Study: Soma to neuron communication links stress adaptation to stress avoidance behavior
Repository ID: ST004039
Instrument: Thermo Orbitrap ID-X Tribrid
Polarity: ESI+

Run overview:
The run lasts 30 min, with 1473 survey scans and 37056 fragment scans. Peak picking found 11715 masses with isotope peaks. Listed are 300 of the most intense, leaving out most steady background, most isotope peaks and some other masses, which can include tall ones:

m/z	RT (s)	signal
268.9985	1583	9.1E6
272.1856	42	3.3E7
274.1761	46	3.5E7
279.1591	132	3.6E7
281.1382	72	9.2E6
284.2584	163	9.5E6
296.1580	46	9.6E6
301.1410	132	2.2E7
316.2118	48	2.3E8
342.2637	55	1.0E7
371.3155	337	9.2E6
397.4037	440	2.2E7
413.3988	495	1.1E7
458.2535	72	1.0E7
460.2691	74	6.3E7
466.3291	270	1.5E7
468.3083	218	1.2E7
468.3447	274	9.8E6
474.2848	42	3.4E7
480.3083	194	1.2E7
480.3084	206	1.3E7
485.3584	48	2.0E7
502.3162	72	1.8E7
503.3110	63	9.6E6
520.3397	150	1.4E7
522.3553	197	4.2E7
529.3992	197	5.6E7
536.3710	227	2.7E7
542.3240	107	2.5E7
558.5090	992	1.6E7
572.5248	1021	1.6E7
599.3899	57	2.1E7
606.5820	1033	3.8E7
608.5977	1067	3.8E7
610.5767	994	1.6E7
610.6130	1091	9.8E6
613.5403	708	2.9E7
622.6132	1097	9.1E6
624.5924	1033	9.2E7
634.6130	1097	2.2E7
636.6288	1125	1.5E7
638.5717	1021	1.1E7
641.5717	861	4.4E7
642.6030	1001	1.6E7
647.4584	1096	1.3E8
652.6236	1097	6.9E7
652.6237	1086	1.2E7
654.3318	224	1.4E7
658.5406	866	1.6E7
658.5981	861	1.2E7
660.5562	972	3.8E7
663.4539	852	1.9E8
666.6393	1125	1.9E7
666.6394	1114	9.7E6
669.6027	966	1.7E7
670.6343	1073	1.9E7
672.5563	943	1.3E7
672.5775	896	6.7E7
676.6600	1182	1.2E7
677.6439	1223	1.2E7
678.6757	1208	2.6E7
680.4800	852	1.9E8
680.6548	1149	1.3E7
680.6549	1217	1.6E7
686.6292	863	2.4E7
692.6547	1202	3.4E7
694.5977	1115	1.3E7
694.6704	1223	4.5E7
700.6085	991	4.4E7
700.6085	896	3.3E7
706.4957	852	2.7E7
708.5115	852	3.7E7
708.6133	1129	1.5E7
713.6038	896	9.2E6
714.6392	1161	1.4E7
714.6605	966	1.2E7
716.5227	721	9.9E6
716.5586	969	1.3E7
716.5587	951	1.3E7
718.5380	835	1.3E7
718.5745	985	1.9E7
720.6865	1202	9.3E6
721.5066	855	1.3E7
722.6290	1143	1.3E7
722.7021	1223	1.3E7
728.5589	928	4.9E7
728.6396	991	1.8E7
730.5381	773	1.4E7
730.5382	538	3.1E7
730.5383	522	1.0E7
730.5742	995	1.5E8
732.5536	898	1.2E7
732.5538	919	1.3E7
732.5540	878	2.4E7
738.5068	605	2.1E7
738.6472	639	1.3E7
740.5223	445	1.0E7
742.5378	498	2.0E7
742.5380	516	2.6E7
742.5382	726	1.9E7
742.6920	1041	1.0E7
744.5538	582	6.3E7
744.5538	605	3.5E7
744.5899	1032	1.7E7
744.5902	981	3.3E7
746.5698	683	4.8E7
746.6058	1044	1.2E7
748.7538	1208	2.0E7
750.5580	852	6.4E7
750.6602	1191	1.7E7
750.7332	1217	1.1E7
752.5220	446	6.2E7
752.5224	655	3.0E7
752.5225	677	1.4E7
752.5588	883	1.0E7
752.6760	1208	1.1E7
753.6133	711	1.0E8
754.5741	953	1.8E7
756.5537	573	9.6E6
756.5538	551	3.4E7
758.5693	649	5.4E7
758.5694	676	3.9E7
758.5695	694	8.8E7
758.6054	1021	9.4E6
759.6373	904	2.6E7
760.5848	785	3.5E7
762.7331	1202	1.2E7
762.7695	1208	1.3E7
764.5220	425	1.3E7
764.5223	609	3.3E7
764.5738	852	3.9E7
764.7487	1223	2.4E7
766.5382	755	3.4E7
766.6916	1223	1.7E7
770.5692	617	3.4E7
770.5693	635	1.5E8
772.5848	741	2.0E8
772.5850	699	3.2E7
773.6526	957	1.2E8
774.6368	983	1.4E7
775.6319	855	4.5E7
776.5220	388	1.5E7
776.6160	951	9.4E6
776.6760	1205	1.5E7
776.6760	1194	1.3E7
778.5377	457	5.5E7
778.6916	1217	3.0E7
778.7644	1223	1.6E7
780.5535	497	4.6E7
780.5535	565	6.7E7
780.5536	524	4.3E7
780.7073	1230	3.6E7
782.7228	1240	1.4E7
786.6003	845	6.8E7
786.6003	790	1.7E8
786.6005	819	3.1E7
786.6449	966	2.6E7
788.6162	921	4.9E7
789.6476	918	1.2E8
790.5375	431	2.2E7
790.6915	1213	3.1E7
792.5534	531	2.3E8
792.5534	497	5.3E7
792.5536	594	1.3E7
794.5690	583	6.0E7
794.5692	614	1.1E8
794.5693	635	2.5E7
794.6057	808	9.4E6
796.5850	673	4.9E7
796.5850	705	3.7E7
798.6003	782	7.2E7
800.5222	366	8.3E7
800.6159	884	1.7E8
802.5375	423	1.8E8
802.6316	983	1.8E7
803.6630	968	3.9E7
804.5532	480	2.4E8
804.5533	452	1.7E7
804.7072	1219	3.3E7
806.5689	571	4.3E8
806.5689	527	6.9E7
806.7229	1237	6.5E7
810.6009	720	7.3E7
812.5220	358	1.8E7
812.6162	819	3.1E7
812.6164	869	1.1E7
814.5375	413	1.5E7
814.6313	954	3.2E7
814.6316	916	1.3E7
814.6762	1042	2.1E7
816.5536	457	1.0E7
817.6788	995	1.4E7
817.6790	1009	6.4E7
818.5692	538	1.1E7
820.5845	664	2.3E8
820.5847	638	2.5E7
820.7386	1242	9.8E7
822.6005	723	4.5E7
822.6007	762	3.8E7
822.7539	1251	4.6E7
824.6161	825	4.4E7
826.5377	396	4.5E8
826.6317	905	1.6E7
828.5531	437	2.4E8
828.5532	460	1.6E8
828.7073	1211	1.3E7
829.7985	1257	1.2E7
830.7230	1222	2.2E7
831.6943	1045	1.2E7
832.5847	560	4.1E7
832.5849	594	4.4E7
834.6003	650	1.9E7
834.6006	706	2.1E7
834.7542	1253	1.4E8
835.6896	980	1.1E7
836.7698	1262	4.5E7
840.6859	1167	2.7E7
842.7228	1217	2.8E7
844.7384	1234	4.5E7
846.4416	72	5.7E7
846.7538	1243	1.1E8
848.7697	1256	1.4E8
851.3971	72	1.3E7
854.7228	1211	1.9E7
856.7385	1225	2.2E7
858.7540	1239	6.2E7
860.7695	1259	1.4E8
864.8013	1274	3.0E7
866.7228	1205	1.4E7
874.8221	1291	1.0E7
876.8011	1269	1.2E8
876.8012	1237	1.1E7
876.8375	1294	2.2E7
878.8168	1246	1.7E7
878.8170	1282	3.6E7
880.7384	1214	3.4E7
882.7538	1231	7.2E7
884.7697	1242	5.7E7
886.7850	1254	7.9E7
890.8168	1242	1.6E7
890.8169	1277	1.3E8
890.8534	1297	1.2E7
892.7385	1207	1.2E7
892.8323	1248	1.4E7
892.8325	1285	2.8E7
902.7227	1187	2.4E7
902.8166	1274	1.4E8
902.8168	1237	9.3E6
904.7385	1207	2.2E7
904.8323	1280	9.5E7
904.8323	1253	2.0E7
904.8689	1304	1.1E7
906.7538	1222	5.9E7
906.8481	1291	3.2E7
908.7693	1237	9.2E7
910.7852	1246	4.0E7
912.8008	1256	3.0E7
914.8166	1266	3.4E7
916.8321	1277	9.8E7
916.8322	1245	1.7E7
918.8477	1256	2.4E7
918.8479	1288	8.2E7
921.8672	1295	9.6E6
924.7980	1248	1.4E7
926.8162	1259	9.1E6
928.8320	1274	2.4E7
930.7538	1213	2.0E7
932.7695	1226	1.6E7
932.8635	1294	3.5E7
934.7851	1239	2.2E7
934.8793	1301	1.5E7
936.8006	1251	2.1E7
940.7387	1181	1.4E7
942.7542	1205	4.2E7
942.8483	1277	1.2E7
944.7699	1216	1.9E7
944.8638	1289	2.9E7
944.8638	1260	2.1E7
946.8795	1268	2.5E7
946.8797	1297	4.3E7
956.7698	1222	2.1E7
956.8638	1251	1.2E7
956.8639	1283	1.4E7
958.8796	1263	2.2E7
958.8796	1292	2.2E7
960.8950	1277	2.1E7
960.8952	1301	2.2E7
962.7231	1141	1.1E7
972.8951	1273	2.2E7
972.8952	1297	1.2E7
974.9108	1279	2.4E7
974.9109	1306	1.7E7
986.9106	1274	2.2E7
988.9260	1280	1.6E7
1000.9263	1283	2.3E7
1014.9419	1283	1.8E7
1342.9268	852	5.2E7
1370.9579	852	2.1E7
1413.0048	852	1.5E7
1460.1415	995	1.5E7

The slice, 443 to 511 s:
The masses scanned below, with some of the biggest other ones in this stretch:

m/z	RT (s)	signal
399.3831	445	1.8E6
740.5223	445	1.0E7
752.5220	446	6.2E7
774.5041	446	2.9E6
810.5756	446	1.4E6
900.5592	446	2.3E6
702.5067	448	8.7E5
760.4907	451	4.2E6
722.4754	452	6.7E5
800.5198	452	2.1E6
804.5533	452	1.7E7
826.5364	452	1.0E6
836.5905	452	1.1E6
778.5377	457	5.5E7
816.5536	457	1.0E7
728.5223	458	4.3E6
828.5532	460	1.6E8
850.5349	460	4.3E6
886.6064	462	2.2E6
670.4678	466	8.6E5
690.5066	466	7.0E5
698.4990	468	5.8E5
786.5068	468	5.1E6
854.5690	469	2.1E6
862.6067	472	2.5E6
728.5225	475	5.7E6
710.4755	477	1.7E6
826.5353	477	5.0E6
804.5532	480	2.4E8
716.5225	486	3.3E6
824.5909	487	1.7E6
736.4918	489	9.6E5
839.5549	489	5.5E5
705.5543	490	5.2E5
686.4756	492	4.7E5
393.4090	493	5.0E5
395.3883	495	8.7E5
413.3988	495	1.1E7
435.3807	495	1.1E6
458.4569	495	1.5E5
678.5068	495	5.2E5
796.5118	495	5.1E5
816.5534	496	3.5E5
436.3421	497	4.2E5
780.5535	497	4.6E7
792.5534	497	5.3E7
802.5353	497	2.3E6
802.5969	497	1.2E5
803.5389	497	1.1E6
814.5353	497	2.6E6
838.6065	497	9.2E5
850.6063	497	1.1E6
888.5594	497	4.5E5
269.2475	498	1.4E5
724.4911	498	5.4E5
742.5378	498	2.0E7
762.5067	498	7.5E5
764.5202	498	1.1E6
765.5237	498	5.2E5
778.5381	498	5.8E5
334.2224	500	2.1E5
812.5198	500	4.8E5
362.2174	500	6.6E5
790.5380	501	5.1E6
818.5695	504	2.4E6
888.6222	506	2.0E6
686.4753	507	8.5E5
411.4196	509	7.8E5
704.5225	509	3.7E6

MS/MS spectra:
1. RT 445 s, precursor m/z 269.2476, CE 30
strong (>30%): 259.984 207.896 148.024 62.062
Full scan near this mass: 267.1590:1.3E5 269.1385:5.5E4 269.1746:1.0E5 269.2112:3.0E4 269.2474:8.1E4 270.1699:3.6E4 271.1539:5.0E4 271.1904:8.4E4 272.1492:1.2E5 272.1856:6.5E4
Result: The ion is C17H33O2+. A better scan would help confirm this. Much of the strong signal is not assigned to this ion. The spectrum may be mixed.

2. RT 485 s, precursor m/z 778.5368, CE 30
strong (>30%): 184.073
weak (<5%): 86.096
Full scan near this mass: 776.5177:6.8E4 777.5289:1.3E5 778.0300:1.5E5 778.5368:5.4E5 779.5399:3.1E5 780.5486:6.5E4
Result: Ion C44H77NO8P+, likely [M+H]+ of C44H76NO8P; structure open. Confidence 0.97. Class: Glycerophospholipids.
Assigned peaks:
86.096 C5H12N+
184.073 C5H15NO4P+

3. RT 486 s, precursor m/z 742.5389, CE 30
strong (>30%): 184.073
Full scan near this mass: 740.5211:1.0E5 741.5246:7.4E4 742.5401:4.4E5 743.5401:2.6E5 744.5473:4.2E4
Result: Ion C41H77NO8P+, likely [M+H]+ of C41H76NO8P; structure open. Confidence 0.98. Class: Glycerophospholipids.
Assigned peaks:
184.073 C5H15NO4P+

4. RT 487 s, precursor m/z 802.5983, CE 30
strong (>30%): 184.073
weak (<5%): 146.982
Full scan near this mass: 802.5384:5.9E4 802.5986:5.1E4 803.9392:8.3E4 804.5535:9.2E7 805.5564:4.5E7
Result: Tentatively the lipid PC 36:2;O (C44H84NO9P, [M+H]+). A better scan would help confirm this. Confidence 0.65. The spectrum may be mixed.
Assigned peaks:
184.073 C5H15NO4P+

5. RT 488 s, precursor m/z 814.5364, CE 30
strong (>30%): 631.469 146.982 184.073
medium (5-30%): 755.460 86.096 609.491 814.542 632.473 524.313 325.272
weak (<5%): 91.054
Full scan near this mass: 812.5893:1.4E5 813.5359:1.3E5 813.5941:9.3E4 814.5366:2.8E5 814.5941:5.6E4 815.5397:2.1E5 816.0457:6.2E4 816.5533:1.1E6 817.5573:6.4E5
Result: Ion C45H78NNaO8P+, likely [M+Na]+ of C45H78NO8P; structure open. Confidence 0.98. Class: Glycerophospholipids.
Assigned peaks:
86.096 C5H12N+
91.054 C7H7+
146.982 C2H5NaO4P+
524.313 C28H47NO6P+
609.491 C43H63NO+•
755.460 C42H69NaO8P+ loss of C3H9N
814.542 C45H78NNaO8P+ precursor

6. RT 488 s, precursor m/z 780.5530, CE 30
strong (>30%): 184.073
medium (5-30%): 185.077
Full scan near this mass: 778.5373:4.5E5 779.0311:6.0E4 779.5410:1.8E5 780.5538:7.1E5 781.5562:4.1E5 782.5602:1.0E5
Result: Ion C44H79NO8P+, likely [M+H]+ of C44H78NO8P; structure open. Confidence 0.99. Class: Glycerophospholipids.
Assigned peaks:
184.073 C5H15NO4P+

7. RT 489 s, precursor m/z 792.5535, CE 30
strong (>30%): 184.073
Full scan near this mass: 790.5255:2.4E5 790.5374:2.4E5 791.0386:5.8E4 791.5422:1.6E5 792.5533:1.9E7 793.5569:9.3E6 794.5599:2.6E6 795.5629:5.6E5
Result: Best ion formula, uncertain: C45H79NO8P+.
Assigned peaks:
184.073 C5H15NO4P+

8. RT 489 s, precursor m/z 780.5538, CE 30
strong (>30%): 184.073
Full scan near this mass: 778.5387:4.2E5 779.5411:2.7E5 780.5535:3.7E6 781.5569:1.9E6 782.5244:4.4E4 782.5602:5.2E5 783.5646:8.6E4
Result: Ion C44H79NO8P+, likely [M+H]+ of C44H78NO8P; structure open. Confidence 1.00. Class: Glycerophospholipids.
Assigned peaks:
184.073 C5H15NO4P+

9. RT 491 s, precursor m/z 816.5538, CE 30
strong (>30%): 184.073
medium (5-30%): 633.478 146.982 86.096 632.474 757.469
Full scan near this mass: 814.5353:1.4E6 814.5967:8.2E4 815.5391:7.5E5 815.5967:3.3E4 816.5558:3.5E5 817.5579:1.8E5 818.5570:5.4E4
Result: Best ion formula, uncertain: C47H79NO8P+.
Assigned peaks:
86.096 C5H12N+
184.073 C5H15NO4P+

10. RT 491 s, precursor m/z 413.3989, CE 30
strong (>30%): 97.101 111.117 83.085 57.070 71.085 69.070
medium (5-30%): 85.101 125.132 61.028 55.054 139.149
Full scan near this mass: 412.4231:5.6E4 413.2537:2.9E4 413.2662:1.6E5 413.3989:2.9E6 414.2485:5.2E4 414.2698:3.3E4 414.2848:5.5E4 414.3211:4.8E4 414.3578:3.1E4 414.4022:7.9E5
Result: Ion C26H53O3+, likely [M+H]+ of C26H52O3; structure open. Confidence 0.98.
Assigned peaks:
55.054 C4H7+
57.070 C4H9+
61.028 C2H5O2+
69.070 C5H9+
71.085 C5H11+
83.085 C6H11+
85.101 C6H13+
97.101 C7H13+
111.117 C8H15+
125.132 C9H17+
139.149 C10H19+

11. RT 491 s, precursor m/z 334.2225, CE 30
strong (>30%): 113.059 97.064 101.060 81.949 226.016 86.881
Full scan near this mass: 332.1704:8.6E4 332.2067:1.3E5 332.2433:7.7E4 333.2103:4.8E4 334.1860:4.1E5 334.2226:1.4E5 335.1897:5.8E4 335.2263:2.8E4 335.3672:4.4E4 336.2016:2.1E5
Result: Best ion formula, uncertain: C16H32NO6+. Confidence 0.81. The spectrum may be mixed.
Assigned peaks:
97.064 C6H9O+
101.060 C5H9O2+
113.059 C6H9O2+

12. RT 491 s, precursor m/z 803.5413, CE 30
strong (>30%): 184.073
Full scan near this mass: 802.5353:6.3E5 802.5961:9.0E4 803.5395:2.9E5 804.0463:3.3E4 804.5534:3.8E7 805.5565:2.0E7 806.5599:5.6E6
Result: The ion is C44H78NNaO8P+. Confidence 0.96. Class: Glycerophospholipids. What was isolated is the M+1 isotope of that ion.

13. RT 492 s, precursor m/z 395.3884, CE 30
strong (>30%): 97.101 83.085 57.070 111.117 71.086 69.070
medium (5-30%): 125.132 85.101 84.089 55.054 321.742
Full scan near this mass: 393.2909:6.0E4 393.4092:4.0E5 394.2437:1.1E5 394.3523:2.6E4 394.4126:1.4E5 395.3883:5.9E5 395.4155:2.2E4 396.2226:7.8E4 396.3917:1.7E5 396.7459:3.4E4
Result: Elutes with scan 10, and the two masses fit one molecule, C26H52O3, as [M+H]+ there and [M+H-H2O]+ here. So this ion is probably C26H51O2+.
Assigned peaks:
55.054 C4H7+
57.070 C4H9+
69.070 C5H9+
71.086 C5H11+
83.085 C6H11+
85.101 C6H13+
97.101 C7H13+
111.117 C8H15+
125.132 C9H17+

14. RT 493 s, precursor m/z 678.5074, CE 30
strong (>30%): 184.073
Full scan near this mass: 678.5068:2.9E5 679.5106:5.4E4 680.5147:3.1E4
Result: Level 3: PC 28:0 | C36H72NO8P | [M+H]+. Sum composition; the individual chains are not resolved.
Assigned peaks:
184.073 C5H15NO4P+

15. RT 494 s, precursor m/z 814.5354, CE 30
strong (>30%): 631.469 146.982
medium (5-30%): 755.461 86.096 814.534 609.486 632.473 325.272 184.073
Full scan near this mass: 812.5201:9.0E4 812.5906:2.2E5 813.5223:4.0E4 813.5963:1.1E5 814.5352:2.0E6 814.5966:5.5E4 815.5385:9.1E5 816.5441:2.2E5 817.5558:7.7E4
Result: Ion C45H78NNaO8P+, likely [M+Na]+ of C45H78NO8P; structure open. Confidence 0.99. Class: Glycerophospholipids.
Assigned peaks:
86.096 C5H12N+
146.982 C2H5NaO4P+
325.272 C20H37O3+
609.486 C40H65O4+
755.461 C42H69NaO8P+ loss of C3H9N
814.534 C45H78NNaO8P+ precursor

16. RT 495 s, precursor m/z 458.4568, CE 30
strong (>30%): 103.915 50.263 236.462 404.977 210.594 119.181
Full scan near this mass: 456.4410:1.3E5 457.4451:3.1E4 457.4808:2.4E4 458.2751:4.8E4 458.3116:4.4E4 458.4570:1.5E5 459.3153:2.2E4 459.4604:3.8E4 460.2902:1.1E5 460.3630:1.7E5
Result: Best ion formula, uncertain: C28H60NO3+. A better scan would help confirm this. Much of the strong signal is not assigned to this ion.

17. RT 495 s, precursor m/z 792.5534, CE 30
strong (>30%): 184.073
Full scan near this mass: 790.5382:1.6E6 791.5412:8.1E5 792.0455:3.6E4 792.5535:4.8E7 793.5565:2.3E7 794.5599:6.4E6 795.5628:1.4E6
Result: Best ion formula, uncertain: C45H79NO8P+.
Assigned peaks:
184.073 C5H15NO4P+

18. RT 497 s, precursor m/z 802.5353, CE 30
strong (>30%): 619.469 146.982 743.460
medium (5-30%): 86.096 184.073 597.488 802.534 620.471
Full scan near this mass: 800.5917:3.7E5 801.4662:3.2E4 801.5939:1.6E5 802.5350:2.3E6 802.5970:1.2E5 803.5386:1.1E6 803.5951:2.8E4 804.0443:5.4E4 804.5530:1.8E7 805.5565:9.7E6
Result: Appears at about the same time as scan 6, and the two masses fit one molecule, C44H78NO8P, as [M+H]+ there and [M+Na]+ here. The ion is then C44H78NNaO8P+.
Assigned peaks:
86.096 C5H12N+
146.982 C2H5NaO4P+
597.488 C39H65O4+
743.460 C41H69NaO8P+ loss of C3H9N
802.534 C44H78NNaO8P+ precursor

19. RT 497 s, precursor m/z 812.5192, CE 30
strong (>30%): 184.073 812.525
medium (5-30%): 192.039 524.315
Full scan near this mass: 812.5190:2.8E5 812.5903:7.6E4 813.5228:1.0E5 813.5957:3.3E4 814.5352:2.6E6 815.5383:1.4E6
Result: The ion is C45H76NNaO8P+. Confidence 0.98. Class: Glycerophospholipids. This ion alone may not settle the call.
Assigned peaks:
192.039 C4H12NNaO4P+
812.525 C45H76NNaO8P+ precursor

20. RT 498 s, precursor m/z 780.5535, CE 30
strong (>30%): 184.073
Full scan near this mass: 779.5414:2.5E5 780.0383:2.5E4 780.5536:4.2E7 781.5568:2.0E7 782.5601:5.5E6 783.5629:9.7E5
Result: Ion C44H79NO8P+, likely [M+H]+ of C44H78NO8P; structure open. Confidence 1.00. Class: Glycerophospholipids.
Assigned peaks:
184.073 C5H15NO4P+

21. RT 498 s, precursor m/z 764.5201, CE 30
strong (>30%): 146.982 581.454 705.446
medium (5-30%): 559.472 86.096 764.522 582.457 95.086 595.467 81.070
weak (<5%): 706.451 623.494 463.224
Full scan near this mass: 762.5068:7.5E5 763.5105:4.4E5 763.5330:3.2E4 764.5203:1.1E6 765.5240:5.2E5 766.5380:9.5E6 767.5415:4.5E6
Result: Ion C41H76NNaO8P+, likely [M+Na]+ of C41H76NO8P; structure open. Confidence 0.96. Class: Glycerophospholipids.
Assigned peaks:
81.070 C6H9+
86.096 C5H12N+
95.086 C7H11+
146.982 C2H5NaO4P+
559.472 C36H63O4+
705.446 C38H67NaO8P+ loss of C3H9N
764.522 C41H76NNaO8P+ precursor

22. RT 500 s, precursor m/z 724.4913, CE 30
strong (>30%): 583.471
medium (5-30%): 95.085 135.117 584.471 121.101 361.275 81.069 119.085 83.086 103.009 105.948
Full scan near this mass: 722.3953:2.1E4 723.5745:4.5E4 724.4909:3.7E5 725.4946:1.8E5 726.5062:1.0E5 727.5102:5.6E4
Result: PE 35:5, C40H70NO8P, [M+H]+; phosphatidylethanolamine by its class-specific fragments.
Assigned peaks:
81.069 C6H9+
83.086 C6H11+
95.085 C7H11+
119.085 C9H11+
121.101 C9H13+
135.117 C10H15+
583.471 C38H63O4+ loss of C2H8NO4P

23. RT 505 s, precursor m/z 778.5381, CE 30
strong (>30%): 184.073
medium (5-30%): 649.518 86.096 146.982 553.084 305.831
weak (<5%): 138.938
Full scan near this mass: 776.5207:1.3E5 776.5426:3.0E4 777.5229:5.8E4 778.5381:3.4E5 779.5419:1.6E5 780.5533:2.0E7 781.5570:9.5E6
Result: Ion C44H77NO8P+, likely [M+H]+ of C44H76NO8P; structure open. Confidence 0.88. Class: Glycerophospholipids.
Assigned peaks:
86.096 C5H12N+
184.073 C5H15NO4P+

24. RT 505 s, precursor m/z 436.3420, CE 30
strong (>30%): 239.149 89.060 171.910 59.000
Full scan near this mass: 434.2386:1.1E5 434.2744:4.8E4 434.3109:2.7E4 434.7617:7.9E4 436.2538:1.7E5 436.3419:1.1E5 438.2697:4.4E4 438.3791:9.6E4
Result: The ion is C26H46NO4+. A better scan would help confirm this. Much of the strong signal is not assigned to this ion. The spectrum may be mixed.

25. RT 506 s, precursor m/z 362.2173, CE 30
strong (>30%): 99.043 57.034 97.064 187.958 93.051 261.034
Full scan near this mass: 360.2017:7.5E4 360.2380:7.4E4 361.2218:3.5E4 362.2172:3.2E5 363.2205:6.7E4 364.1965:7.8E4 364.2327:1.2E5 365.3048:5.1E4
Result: The ion is C17H32NO7+. A better scan would help confirm this. Confidence 0.92.
Assigned peaks:
57.034 C3H5O+
97.064 C6H9O+
99.043 C5H7O2+
Candidates for C17H28O7 [M+NH4]+, with the chance of each:
[6-oxo-6-(2-prop-2-enoyloxyethoxy)hexyl] 6-hydroxyhexanoate, C=CC(=O)OCCOC(=O)CCCCCOC(=O)CCCCCO: 23%
none of these: 77%

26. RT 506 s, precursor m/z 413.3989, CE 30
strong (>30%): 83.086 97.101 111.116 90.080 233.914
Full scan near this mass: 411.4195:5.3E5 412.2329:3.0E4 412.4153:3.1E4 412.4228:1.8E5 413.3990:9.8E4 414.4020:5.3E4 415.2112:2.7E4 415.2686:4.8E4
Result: Ion C26H53O3+, likely [M+H]+ of C26H52O3; structure open. Confidence 0.74. Class: Fatty Acyls.
Assigned peaks:
83.086 C6H11+
97.101 C7H13+
111.116 C8H15+
Candidates for C26H52O3 [M+H]+, with the chance of each:
hydroxyhexacosanoate, CCCCCCCCCCCCCCCCCCCCCCCCC(O)C(=O)O: 28%
12-hydroxyhexacosanoic acid, CCCCCCCCCCCCCCC(O)CCCCCCCCCCC(=O)O: 9%
delta-hydroxy hexacosanoic acid, CCCCCCCCCCCCCCCCCCCCCC(O)CCCC(=O)O: 6%
ethyl 2-hydroxytetracosanoate, CCCCCCCCCCCCCCCCCCCCCCC(O)C(=O)OCC: 6%
none of these: 51%

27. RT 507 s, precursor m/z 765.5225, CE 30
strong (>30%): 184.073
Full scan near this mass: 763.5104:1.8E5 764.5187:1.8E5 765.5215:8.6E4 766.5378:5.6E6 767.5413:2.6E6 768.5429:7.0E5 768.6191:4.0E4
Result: The ion is C41H76NNaO8P+. Confidence 0.94. Class: Glycerophospholipids. What was isolated is the M+1 isotope of that ion.

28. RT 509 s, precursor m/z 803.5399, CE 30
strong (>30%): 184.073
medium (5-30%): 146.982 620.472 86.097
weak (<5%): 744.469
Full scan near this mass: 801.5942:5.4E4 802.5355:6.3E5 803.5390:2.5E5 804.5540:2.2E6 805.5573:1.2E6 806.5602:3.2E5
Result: The ion is C44H78NNaO8P+. Confidence 0.97. Class: Glycerophospholipids. What was isolated is the M+1 isotope of that ion.

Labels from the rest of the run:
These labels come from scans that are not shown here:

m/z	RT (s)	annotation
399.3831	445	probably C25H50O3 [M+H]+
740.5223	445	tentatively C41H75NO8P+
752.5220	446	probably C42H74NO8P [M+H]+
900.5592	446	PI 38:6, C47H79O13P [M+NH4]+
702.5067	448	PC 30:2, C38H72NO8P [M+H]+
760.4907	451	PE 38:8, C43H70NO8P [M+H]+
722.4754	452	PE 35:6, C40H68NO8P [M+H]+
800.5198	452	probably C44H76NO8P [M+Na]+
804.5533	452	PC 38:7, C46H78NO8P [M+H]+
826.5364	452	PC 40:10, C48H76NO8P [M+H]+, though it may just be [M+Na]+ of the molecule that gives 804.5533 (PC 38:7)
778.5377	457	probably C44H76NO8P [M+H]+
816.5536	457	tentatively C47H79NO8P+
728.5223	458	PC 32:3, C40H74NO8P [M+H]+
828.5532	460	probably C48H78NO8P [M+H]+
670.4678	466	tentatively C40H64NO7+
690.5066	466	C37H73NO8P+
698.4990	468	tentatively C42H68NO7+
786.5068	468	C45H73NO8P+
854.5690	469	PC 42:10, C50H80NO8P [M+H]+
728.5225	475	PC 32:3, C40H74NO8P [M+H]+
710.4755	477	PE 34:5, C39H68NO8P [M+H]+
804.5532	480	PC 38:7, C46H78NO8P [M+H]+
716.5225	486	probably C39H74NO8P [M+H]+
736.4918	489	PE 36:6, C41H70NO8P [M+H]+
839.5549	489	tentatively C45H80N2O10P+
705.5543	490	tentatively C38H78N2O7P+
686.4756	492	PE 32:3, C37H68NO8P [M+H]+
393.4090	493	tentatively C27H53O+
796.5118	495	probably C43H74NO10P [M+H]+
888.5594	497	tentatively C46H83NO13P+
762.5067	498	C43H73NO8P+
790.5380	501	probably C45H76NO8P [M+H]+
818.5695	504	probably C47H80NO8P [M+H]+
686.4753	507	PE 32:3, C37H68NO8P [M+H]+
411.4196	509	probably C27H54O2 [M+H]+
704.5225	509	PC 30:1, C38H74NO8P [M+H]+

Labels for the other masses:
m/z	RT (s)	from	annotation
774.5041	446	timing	probably [M+Na]+ of the molecule that gives 752.5220 (C42H74NO8P)
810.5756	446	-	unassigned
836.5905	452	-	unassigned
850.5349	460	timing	probably [M+Na]+ of the molecule that gives 828.5532 (C48H78NO8P)
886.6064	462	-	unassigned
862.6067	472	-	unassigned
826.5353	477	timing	probably [M+Na]+ of the molecule that gives 804.5532 (PC 38:7)
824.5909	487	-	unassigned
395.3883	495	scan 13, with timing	probably [M+H-H2O]+ of the molecule that gives 413.3988 (C26H52O3)
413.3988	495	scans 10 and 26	probably C26H52O3 [M+H]+
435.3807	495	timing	probably [M+Na]+ of the molecule that gives 413.3988 (C26H52O3)
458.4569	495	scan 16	tentatively C28H60NO3+ (the spectrum may be mixed)
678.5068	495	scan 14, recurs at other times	PC 28:0, C36H72NO8P [M+H]+ (perhaps background, or a peak's tail)
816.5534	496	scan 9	tentatively C47H79NO8P+
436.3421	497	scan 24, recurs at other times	probably C26H46NO4+ (the spectrum may be mixed) (perhaps background, or a peak's tail)
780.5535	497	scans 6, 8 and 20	probably C44H78NO8P [M+H]+
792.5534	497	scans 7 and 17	tentatively C45H79NO8P+
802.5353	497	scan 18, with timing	probably [M+Na]+ of the molecule that gives 780.5535 (C44H78NO8P)
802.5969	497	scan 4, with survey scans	probably an isotope peak of 800.5919, and not the ion that its scan alone suggests
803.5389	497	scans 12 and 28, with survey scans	probably an isotope peak of 802.5353
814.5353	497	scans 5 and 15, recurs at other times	probably C45H78NO8P [M+Na]+ (perhaps background, or a peak's tail)
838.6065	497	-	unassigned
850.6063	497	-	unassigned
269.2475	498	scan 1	probably C17H33O2+ (the spectrum may be mixed)
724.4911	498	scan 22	PE 35:5, C40H70NO8P [M+H]+
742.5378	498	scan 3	probably C41H76NO8P [M+H]+
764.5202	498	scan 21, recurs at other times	probably C41H76NO8P [M+Na]+ (perhaps background, or a peak's tail)
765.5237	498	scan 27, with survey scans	probably an isotope peak of 764.5202
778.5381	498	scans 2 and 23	probably C44H76NO8P [M+H]+
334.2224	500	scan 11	tentatively C16H32NO6+ (the spectrum may be mixed)
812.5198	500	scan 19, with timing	probably [M+Na]+ of the molecule that gives 790.5380 (C45H76NO8P)
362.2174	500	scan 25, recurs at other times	probably C17H32NO7+ (perhaps background, or a peak's tail)
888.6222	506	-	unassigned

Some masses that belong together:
- At 446 s, 2 masses probably come from one molecule, C42H74NO8P: 752.5220 [M+H]+ and 774.5041 [M+Na]+.
- At 460 s, 2 masses probably come from one molecule, C48H78NO8P: 828.5532 [M+H]+ and 850.5349 [M+Na]+.
- At 480 s, 2 masses probably come from one molecule, PC 38:7 (C46H78NO8P): 804.5532 [M+H]+ and 826.5353 [M+Na]+.
- At 495 s, 3 masses probably come from one molecule, C26H52O3: 413.3988 [M+H]+, 435.3807 [M+Na]+ and 395.3883 [M+H-H2O]+.
- At 497 s, 2 masses probably come from one molecule, C44H78NO8P: 780.5535 [M+H]+ and 802.5353 [M+Na]+.
- At 501 s, 2 masses probably come from one molecule, C45H76NO8P: 790.5380 [M+H]+ and 812.5198 [M+Na]+.